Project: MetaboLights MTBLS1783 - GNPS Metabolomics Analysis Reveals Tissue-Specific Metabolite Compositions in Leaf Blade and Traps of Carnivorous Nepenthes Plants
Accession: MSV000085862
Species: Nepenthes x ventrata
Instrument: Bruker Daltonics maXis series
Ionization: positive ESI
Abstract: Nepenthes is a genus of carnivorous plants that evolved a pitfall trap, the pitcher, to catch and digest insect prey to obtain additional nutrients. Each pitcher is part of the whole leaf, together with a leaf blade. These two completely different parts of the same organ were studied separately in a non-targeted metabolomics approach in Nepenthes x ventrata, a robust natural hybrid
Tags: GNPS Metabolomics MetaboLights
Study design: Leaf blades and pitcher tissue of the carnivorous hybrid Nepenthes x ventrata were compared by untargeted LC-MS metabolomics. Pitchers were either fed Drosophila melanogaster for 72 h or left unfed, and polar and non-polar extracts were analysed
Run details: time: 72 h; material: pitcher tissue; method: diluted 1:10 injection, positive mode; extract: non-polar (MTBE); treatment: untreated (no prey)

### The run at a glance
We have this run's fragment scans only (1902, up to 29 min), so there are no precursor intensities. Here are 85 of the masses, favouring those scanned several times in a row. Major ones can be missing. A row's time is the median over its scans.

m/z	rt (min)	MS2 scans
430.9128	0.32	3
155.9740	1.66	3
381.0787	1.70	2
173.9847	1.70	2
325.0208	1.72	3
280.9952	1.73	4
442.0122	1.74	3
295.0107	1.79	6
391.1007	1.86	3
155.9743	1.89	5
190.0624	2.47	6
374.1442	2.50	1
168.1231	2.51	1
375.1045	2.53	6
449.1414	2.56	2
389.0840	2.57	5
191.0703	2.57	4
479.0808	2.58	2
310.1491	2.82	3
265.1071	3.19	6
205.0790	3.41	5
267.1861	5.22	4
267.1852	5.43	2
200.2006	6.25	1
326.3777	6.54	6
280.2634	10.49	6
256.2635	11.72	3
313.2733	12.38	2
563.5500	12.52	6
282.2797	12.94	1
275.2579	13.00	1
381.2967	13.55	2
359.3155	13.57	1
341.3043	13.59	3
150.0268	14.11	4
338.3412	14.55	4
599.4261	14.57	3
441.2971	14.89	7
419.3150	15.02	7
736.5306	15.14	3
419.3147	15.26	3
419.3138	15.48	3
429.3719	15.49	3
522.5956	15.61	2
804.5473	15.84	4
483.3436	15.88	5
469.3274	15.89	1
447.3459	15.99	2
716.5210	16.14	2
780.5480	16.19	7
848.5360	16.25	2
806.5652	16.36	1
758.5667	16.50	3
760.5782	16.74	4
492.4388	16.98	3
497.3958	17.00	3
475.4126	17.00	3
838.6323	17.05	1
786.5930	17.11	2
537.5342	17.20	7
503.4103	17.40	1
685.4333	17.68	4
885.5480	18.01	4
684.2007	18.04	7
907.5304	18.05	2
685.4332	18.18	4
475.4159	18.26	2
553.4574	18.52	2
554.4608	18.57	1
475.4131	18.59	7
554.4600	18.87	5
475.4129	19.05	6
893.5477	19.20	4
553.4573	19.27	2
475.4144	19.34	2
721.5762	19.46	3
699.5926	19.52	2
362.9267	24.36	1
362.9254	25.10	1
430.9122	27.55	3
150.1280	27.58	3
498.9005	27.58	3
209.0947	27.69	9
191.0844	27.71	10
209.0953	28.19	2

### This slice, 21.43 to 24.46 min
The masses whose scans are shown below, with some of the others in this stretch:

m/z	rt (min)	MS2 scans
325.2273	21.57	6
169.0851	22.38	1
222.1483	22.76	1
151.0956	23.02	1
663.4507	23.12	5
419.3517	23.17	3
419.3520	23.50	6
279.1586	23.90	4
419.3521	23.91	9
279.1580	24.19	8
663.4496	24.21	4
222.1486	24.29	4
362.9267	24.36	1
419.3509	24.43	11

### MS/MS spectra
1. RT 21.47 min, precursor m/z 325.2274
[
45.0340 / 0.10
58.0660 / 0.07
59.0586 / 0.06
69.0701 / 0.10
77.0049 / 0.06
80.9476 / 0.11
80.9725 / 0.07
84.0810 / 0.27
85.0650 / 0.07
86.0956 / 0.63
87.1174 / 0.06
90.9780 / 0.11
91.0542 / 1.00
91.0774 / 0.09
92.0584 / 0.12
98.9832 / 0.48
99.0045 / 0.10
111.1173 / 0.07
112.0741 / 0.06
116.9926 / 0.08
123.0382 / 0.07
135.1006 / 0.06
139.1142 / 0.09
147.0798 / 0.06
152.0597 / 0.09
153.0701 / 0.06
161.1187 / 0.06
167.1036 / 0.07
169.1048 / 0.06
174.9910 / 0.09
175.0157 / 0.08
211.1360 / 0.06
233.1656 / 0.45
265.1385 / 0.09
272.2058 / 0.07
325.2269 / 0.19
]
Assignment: Composition C21H29N2O+; not identified further. (p = 0.98).
Fragment ions:
- 325.2269 = C21H29N2O+ (precursor)
- 233.1656 = C14H21N2O+ loss of C7H8
- 153.0701 = C12H9+
- 147.0798 = C10H11O+
- 112.0741 = C6H10NO+
- 111.1173 = C8H15+
- 91.0542 = C7H7+
- 87.1174 = C6H15+
- 86.0956 = C5H12N+
- 85.0650 = C5H9O+
- 84.0810 = C5H10N+
- 69.0701 = C5H9+
- 58.0660 = C3H8N+
- 45.0340 = C2H5O+

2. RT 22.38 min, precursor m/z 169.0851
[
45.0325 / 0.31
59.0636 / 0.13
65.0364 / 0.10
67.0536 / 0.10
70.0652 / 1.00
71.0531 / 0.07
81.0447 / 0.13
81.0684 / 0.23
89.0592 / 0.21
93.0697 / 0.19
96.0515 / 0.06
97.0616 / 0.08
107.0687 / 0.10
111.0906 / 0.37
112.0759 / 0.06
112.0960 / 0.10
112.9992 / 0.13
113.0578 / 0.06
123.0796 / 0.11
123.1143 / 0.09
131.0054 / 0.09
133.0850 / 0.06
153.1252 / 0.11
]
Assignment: Precursor loses CH2O2 to 123.0796. By mass alone: 112.0759 C6H10NO+, 93.0697 C7H9+, 89.0592 C4H9O2+, 67.0536 C5H7+, 45.0325 C2H5O+. Formula: undetermined. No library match.

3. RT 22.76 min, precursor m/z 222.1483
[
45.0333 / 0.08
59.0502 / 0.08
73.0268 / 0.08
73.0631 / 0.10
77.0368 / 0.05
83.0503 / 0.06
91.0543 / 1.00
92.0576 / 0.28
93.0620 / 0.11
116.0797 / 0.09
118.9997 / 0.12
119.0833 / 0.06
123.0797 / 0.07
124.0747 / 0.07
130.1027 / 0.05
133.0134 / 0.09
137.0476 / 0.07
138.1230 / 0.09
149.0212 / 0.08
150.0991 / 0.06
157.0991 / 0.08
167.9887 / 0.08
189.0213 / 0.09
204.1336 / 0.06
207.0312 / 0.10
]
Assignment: Composition C13H20NO2+; not identified further. (p = 0.95).
Fragment ions:
- 124.0747 = C7H10NO+ loss of C6H10O
- 123.0797 = C8H11O+ loss of C5H9NO
- 91.0543 = C7H7+
- 59.0502 = C3H7O+
- 45.0333 = C2H5O+

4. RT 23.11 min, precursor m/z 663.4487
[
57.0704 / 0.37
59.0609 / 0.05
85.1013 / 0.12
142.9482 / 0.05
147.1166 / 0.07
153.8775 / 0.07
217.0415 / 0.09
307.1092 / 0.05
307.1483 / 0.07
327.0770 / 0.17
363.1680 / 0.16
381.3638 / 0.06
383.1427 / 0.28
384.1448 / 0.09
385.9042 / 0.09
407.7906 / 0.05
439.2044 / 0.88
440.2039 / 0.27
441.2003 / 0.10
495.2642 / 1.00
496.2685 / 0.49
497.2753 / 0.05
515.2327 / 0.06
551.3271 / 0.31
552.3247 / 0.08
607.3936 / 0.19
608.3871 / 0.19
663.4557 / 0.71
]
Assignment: Likely formula C42H63O4P ([M+H]+, ion C42H64O4P+). (p = 0.71).
Fragment ions:
- 663.4557 = C42H64O4P+ (precursor)
- 551.3271 = C34H48O4P+
- 495.2642 = C30H40O4P+
- 439.2044 = C26H32O4P+
- 363.1680 = C20H28O4P+
- 307.1483 = C24H19+
- 147.1166 = C11H15+
- 85.1013 = C6H13+
- 57.0704 = C4H9+
Chance of each structure for C42H63O4P [M+H]+:
- 0.25 Tris(2,4-di-tert-butylphenyl)phosphate, CC(C)(C)c1ccc(OP(=O)(Oc2ccc(C(C)(C)C)cc2C(C)(C)C)Oc2ccc(C(C)(C)C)cc2C(C)(C)C)c(C(C)(C)C)c1
- 0.08 tris(2,6-ditert-butylphenyl) phosphate, CC(C)(C)c1cccc(C(C)(C)C)c1OP(=O)(Oc1c(C(C)(C)C)cccc1C(C)(C)C)Oc1c(C(C)(C)C)cccc1C(C)(C)C
- 0.08 tris(3,5-ditert-butylphenyl) phosphate, CC(C)(C)c1cc(OP(=O)(Oc2cc(C(C)(C)C)cc(C(C)(C)C)c2)Oc2cc(C(C)(C)C)cc(C(C)(C)C)c2)cc(C(C)(C)C)c1
- 0.05 tris(2,3-ditert-butylphenyl) phosphate, CC(C)(C)c1cccc(OP(=O)(Oc2cccc(C(C)(C)C)c2C(C)(C)C)Oc2cccc(C(C)(C)C)c2C(C)(C)C)c1C(C)(C)C
- 0.04 tris(3,4-ditert-butylphenyl) phosphate, CC(C)(C)c1ccc(OP(=O)(Oc2ccc(C(C)(C)C)c(C(C)(C)C)c2)Oc2ccc(C(C)(C)C)c(C(C)(C)C)c2)cc1C(C)(C)C
- 0.50 none of these

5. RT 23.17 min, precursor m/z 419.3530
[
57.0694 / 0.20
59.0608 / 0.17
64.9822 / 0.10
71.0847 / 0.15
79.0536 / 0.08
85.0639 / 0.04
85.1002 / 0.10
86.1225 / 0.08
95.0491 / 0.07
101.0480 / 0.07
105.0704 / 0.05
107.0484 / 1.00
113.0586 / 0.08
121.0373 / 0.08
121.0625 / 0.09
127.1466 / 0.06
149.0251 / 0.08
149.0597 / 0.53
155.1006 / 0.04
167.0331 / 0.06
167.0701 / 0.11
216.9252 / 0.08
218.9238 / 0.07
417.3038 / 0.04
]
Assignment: Likely formula C27H46O3 ([M+H]+, ion C27H47O3+). (p = 0.95).
Fragment ions:
- 167.0701 = C9H11O3+
- 149.0597 = C9H9O2+
- 127.1466 = C9H19+
- 113.0586 = C6H9O2+
- 107.0484 = C7H7O+
- 105.0704 = C8H9+
- 95.0491 = C6H7O+
- 85.1002 = C6H13+
- 85.0639 = C5H9O+
- 79.0536 = C6H7+
- 71.0847 = C5H11+
- 57.0694 = C4H9+
Chance of each structure for C27H46O3 [M+H]+:
- 0.34 octadecyl 3-(4-hydroxyphenyl)propanoate, CCCCCCCCCCCCCCCCCCOC(=O)CCc1ccc(O)cc1
- 0.04 3-(4-octadecoxyphenyl)propanoic acid, CCCCCCCCCCCCCCCCCCOc1ccc(CCC(=O)O)cc1
- 0.62 none of these

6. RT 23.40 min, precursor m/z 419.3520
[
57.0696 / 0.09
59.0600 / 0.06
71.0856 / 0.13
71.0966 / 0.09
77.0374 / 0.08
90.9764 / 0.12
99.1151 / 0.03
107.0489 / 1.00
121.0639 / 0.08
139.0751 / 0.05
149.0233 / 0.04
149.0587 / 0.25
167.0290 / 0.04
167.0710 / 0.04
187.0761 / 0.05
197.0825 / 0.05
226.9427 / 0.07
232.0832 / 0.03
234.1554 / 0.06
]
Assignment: Likely formula C27H46O3 ([M+H]+, ion C27H47O3+). (p = 0.95).
Fragment ions:
- 149.0587 = C9H9O2+
- 139.0751 = C8H11O2+
- 121.0639 = C8H9O+
- 107.0489 = C7H7O+
- 77.0374 = C6H5+
- 71.0856 = C5H11+
- 57.0696 = C4H9+
Chance of each structure for C27H46O3 [M+H]+:
- 0.34 octadecyl 3-(4-hydroxyphenyl)propanoate, CCCCCCCCCCCCCCCCCCOC(=O)CCc1ccc(O)cc1
- 0.04 3-(4-octadecoxyphenyl)propanoic acid, CCCCCCCCCCCCCCCCCCOc1ccc(CCC(=O)O)cc1
- 0.62 none of these

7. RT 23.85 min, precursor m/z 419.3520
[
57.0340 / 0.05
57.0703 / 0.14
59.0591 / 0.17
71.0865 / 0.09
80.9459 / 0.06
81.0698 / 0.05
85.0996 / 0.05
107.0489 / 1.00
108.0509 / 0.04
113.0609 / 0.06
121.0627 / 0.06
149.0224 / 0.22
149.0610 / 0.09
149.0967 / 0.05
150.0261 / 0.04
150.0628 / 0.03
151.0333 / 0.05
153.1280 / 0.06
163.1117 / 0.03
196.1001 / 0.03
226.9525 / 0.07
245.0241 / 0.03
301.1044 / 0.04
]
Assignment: Likely formula C27H46O3 ([M+H]+, ion C27H47O3+). (p = 0.97). Likely class: Fatty Acyls.
Fragment ions:
- 153.1280 = C10H17O+
- 149.0967 = C10H13O+
- 107.0489 = C7H7O+
- 85.0996 = C6H13+
- 81.0698 = C6H9+
- 71.0865 = C5H11+
- 57.0703 = C4H9+
- 57.0340 = C3H5O+
Chance of each structure for C27H46O3 [M+H]+:
- 0.16 octadecyl 3-(4-hydroxyphenyl)propanoate, CCCCCCCCCCCCCCCCCCOC(=O)CCc1ccc(O)cc1
- 0.84 none of these

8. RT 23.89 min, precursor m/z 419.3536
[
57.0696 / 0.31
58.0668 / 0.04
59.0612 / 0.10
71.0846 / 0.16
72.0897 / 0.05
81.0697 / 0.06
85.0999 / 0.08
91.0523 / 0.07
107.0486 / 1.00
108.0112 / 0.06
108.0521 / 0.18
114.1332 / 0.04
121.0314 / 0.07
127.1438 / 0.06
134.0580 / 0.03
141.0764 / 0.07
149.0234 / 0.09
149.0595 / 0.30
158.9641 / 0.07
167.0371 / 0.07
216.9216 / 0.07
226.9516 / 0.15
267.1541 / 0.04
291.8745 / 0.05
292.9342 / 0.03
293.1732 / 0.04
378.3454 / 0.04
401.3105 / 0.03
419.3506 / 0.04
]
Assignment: Likely formula C27H46O3 ([M+H]+, ion C27H47O3+). (p = 0.95). Likely class: Fatty Acyls.
Fragment ions:
- 419.3506 = C27H47O3+ (precursor)
- 149.0595 = C9H9O2+
- 107.0486 = C7H7O+
- 85.0999 = C6H13+
- 81.0697 = C6H9+
- 71.0846 = C5H11+
- 57.0696 = C4H9+
Chance of each structure for C27H46O3 [M+H]+:
- 0.16 octadecyl 3-(4-hydroxyphenyl)propanoate, CCCCCCCCCCCCCCCCCCOC(=O)CCc1ccc(O)cc1
- 0.84 none of these

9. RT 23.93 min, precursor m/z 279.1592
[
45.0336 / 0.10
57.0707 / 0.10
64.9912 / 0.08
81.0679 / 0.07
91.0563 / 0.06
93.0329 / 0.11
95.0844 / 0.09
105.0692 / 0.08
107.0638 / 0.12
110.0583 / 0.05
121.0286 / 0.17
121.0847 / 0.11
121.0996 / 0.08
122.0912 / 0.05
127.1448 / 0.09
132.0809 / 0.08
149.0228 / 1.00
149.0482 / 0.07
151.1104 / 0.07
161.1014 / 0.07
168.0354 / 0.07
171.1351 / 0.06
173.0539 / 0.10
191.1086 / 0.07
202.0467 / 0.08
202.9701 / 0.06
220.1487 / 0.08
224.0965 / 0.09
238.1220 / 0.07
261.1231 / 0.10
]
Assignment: Likely formula C16H22O4 ([M+H]+, ion C16H23O4+). (p = 0.92).
Fragment ions:
- 151.1104 = C10H15O+
- 149.0228 = C8H5O3+
- 121.0996 = C9H13+
- 121.0847 = C5H13O3+
- 121.0286 = C7H5O2+
- 105.0692 = C8H9+
- 95.0844 = C7H11+
- 93.0329 = C6H5O+
- 57.0707 = C4H9+
- 45.0336 = C2H5O+
Chance of each structure for C16H22O4 [M+H]+:
- 0.14 Octyl hydrogen phthalate, CCCCCCCCOC(=O)c1ccccc1C(=O)O
- 0.07 Dibutyl phthalate, CCCCOC(=O)c1ccccc1C(=O)OCCCC
- 0.05 Diisobutyl phthalate, CC(C)COC(=O)c1ccccc1C(=O)OCC(C)C
- 0.74 none of these

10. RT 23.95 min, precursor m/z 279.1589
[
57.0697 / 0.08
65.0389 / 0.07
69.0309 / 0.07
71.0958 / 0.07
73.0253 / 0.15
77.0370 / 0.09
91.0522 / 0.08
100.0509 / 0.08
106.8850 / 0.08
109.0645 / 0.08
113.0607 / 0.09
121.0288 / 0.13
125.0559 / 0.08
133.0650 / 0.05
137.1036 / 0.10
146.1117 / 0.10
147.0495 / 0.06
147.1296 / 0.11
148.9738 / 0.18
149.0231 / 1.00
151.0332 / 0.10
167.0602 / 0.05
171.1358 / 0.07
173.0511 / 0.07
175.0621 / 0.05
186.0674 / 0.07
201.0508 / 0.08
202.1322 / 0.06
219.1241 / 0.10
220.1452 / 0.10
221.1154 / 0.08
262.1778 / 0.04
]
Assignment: Likely formula C16H22O4 ([M+H]+, ion C16H23O4+). (p = 0.90). Likely class: Benzene and substituted derivatives.
Fragment ions:
- 221.1154 = C13H17O3+ loss of C3H6O
- 149.0231 = C8H5O3+
- 133.0650 = C9H9O+
- 121.0288 = C7H5O2+
- 109.0645 = C7H9O+
- 65.0389 = C5H5+
- 57.0697 = C4H9+
Chance of each structure for C16H22O4 [M+H]+:
- 0.25 Octyl hydrogen phthalate, CCCCCCCCOC(=O)c1ccccc1C(=O)O
- 0.05 Dibutyl phthalate, CCCCOC(=O)c1ccccc1C(=O)OCCCC
- 0.05 Diisobutyl phthalate, CC(C)COC(=O)c1ccccc1C(=O)OCC(C)C
- 0.65 none of these

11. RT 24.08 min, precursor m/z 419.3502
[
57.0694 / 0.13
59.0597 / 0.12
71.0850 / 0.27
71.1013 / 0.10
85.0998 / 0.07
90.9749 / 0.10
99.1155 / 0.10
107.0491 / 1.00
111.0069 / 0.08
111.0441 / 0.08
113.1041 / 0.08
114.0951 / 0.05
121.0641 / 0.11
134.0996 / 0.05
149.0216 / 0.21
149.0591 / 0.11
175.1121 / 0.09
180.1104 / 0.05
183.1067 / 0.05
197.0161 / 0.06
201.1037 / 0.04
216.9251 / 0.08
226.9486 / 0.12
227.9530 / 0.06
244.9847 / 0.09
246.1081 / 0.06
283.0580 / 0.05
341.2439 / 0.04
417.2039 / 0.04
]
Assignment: Likely formula C27H46O3 ([M+H]+, ion C27H47O3+). (p = 0.94).
Fragment ions:
- 175.1121 = C12H15O+
- 149.0591 = C9H9O2+
- 121.0641 = C8H9O+
- 111.0441 = C6H7O2+
- 111.0069 = C5H3O3+
- 107.0491 = C7H7O+
- 99.1155 = C7H15+
- 85.0998 = C6H13+
- 71.0850 = C5H11+
- 57.0694 = C4H9+
Chance of each structure for C27H46O3 [M+H]+:
- 0.34 octadecyl 3-(4-hydroxyphenyl)propanoate, CCCCCCCCCCCCCCCCCCOC(=O)CCc1ccc(O)cc1
- 0.04 3-(4-octadecoxyphenyl)propanoic acid, CCCCCCCCCCCCCCCCCCOc1ccc(CCC(=O)O)cc1
- 0.62 none of these

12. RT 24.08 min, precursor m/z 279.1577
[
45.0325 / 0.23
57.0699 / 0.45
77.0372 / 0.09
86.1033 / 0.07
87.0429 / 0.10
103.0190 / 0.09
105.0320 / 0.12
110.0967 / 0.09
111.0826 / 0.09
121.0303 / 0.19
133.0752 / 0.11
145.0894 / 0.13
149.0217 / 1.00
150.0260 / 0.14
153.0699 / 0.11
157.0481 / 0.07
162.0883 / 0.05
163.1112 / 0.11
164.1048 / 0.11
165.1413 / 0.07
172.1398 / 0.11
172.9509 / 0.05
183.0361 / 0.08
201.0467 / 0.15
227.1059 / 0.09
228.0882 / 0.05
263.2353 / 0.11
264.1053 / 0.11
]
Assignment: Likely formula C16H22O4 ([M+H]+, ion C16H23O4+). (p = 0.90).
Fragment ions:
- 227.1059 = C15H15O2+
- 163.1112 = C11H15O+
- 157.0481 = C7H9O4+
- 153.0699 = C12H9+
- 149.0217 = C8H5O3+
- 105.0320 = C7H5O+
- 87.0429 = C4H7O2+
- 77.0372 = C6H5+
- 57.0699 = C4H9+
- 45.0325 = C2H5O+
Chance of each structure for C16H22O4 [M+H]+:
- 0.14 Dibutyl phthalate, CCCCOC(=O)c1ccccc1C(=O)OCCCC
- 0.12 O=C1CCC2(CC1)OOC1(O2)C2CC3CC(C2)CC1C3
- 0.06 Diisobutyl phthalate, CC(C)COC(=O)c1ccccc1C(=O)OCC(C)C
- 0.68 none of these

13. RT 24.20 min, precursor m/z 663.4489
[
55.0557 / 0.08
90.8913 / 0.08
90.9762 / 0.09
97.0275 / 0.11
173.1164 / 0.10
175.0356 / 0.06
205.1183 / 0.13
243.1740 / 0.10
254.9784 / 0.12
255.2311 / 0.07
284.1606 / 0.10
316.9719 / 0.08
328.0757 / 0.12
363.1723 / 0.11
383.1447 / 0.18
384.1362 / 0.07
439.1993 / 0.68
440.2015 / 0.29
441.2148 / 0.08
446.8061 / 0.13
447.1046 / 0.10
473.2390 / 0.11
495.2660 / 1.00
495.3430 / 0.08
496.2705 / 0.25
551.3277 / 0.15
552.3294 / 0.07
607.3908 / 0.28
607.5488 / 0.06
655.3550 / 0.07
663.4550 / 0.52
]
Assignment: Likely formula C42H63O4P ([M+H]+, ion C42H64O4P+). (p = 0.94).
Fragment ions:
- 663.4550 = C42H64O4P+ (precursor)
- 607.3908 = C38H56O4P+ loss of C4H8
- 551.3277 = C34H48O4P+
- 495.2660 = C30H40O4P+
- 441.2148 = C26H34O4P+
- 439.1993 = C26H32O4P+
- 243.1740 = C17H23O+
Chance of each structure for C42H63O4P [M+H]+:
- 0.22 Tris(2,4-di-tert-butylphenyl)phosphate, CC(C)(C)c1ccc(OP(=O)(Oc2ccc(C(C)(C)C)cc2C(C)(C)C)Oc2ccc(C(C)(C)C)cc2C(C)(C)C)c(C(C)(C)C)c1
- 0.05 CC(C)(C)c1cc(OP(=O)(Oc2ccc(C(C)(C)C)cc2C(C)(C)C)Oc2ccc(C(C)(C)C)cc2C(C)(C)C)cc(C(C)(C)C)c1
- 0.73 none of these

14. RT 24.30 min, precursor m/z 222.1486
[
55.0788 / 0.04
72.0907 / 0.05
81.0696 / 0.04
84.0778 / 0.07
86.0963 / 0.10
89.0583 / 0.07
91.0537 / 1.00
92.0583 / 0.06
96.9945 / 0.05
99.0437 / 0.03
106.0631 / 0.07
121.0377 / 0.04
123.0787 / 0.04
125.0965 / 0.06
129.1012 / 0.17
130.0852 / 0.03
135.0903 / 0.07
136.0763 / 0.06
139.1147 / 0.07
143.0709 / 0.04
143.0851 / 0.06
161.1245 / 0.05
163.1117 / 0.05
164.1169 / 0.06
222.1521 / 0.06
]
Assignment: Composition C13H20NO2+; not identified further. (p = 0.94).
Fragment ions:
- 163.1117 = C11H15O+ loss of C2H5NO
- 143.0851 = C11H11+
- 136.0763 = C8H10NO+ loss of C5H10O
- 125.0965 = C8H13O+ loss of C5H7NO
- 91.0537 = C7H7+
- 86.0963 = C5H12N+

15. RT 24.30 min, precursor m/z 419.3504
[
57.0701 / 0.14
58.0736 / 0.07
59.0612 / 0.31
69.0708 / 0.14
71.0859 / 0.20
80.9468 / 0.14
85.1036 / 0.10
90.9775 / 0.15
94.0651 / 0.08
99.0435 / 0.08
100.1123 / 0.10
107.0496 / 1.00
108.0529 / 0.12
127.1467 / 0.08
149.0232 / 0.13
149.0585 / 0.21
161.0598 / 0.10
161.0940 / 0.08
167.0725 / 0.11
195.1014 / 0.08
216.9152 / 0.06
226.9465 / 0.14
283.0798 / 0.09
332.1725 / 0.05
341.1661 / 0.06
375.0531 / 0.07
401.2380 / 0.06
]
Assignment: Likely formula C27H46O3 ([M+H]+, ion C27H47O3+). (p = 0.94).
Fragment ions:
- 195.1014 = C11H15O3+
- 161.0598 = C10H9O2+
- 149.0585 = C9H9O2+
- 127.1467 = C9H19+
- 107.0496 = C7H7O+
- 99.0435 = C5H7O2+
- 71.0859 = C5H11+
- 69.0708 = C5H9+
- 57.0701 = C4H9+
Chance of each structure for C27H46O3 [M+H]+:
- 0.34 octadecyl 3-(4-hydroxyphenyl)propanoate, CCCCCCCCCCCCCCCCCCOC(=O)CCc1ccc(O)cc1
- 0.04 3-(4-octadecoxyphenyl)propanoic acid, CCCCCCCCCCCCCCCCCCOc1ccc(CCC(=O)O)cc1
- 0.62 none of these

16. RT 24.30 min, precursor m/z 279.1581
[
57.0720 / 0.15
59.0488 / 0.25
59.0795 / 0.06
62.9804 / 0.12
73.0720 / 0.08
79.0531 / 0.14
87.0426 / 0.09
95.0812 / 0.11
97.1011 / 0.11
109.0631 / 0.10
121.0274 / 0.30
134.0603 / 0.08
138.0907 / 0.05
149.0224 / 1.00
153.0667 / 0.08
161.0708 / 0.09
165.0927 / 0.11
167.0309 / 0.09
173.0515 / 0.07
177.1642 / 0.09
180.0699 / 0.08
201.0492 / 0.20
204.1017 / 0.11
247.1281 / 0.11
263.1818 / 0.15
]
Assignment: Likely formula C16H22O4 ([M+H]+, ion C16H23O4+). (p = 0.90). Likely class: Benzene and substituted derivatives.
Fragment ions:
- 177.1642 = C13H21+
- 149.0224 = C8H5O3+
- 121.0274 = C7H5O2+
- 97.1011 = C7H13+
- 87.0426 = C4H7O2+
- 79.0531 = C6H7+
- 59.0488 = C3H7O+

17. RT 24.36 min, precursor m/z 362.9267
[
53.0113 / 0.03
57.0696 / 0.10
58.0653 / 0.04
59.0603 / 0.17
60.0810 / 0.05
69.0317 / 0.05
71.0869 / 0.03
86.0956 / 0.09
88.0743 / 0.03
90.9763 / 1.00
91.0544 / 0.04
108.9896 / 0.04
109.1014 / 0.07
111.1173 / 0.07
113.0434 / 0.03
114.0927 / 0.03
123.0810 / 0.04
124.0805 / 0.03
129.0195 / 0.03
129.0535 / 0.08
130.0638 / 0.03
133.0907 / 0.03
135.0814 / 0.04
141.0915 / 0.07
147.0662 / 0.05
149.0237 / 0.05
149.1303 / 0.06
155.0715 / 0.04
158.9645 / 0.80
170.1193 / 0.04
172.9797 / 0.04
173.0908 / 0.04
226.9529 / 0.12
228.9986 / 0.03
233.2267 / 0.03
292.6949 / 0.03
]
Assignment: By mass alone: 141.0915 C8H13O2+, 111.1173 C8H15+, 109.1014 C8H13+, 86.0956 C5H12N+, 59.0603 C2H7N2+, 57.0696 C4H9+. Formula: undetermined. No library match.

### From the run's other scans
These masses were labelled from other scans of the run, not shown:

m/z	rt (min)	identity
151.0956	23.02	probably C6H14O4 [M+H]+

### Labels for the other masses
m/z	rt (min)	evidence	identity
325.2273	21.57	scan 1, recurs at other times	C21H29N2O+ (perhaps background, or a peak's tail)
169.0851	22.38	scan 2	not assigned
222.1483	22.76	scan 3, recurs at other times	C13H20NO2+ (perhaps background, or a peak's tail)
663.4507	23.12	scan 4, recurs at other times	probably C42H63O4P [M+H]+ (perhaps background, or a peak's tail)
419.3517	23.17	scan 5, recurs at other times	probably C27H46O3 [M+H]+ (perhaps background, or a peak's tail)
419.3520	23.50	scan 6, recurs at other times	probably C27H46O3 [M+H]+ (perhaps background, or a peak's tail)
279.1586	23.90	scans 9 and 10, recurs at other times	probably C16H22O4 [M+H]+ (perhaps background, or a peak's tail)
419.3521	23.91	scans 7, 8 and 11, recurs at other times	probably C27H46O3 [M+H]+ (perhaps background, or a peak's tail)
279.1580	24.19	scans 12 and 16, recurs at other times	probably C16H22O4 [M+H]+ (perhaps background, or a peak's tail)
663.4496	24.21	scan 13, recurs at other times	probably C42H63O4P [M+H]+ (perhaps background, or a peak's tail)
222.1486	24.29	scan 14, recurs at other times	C13H20NO2+ (perhaps background, or a peak's tail)
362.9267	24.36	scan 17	not assigned
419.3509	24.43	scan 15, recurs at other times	probably C27H46O3 [M+H]+ (perhaps background, or a peak's tail)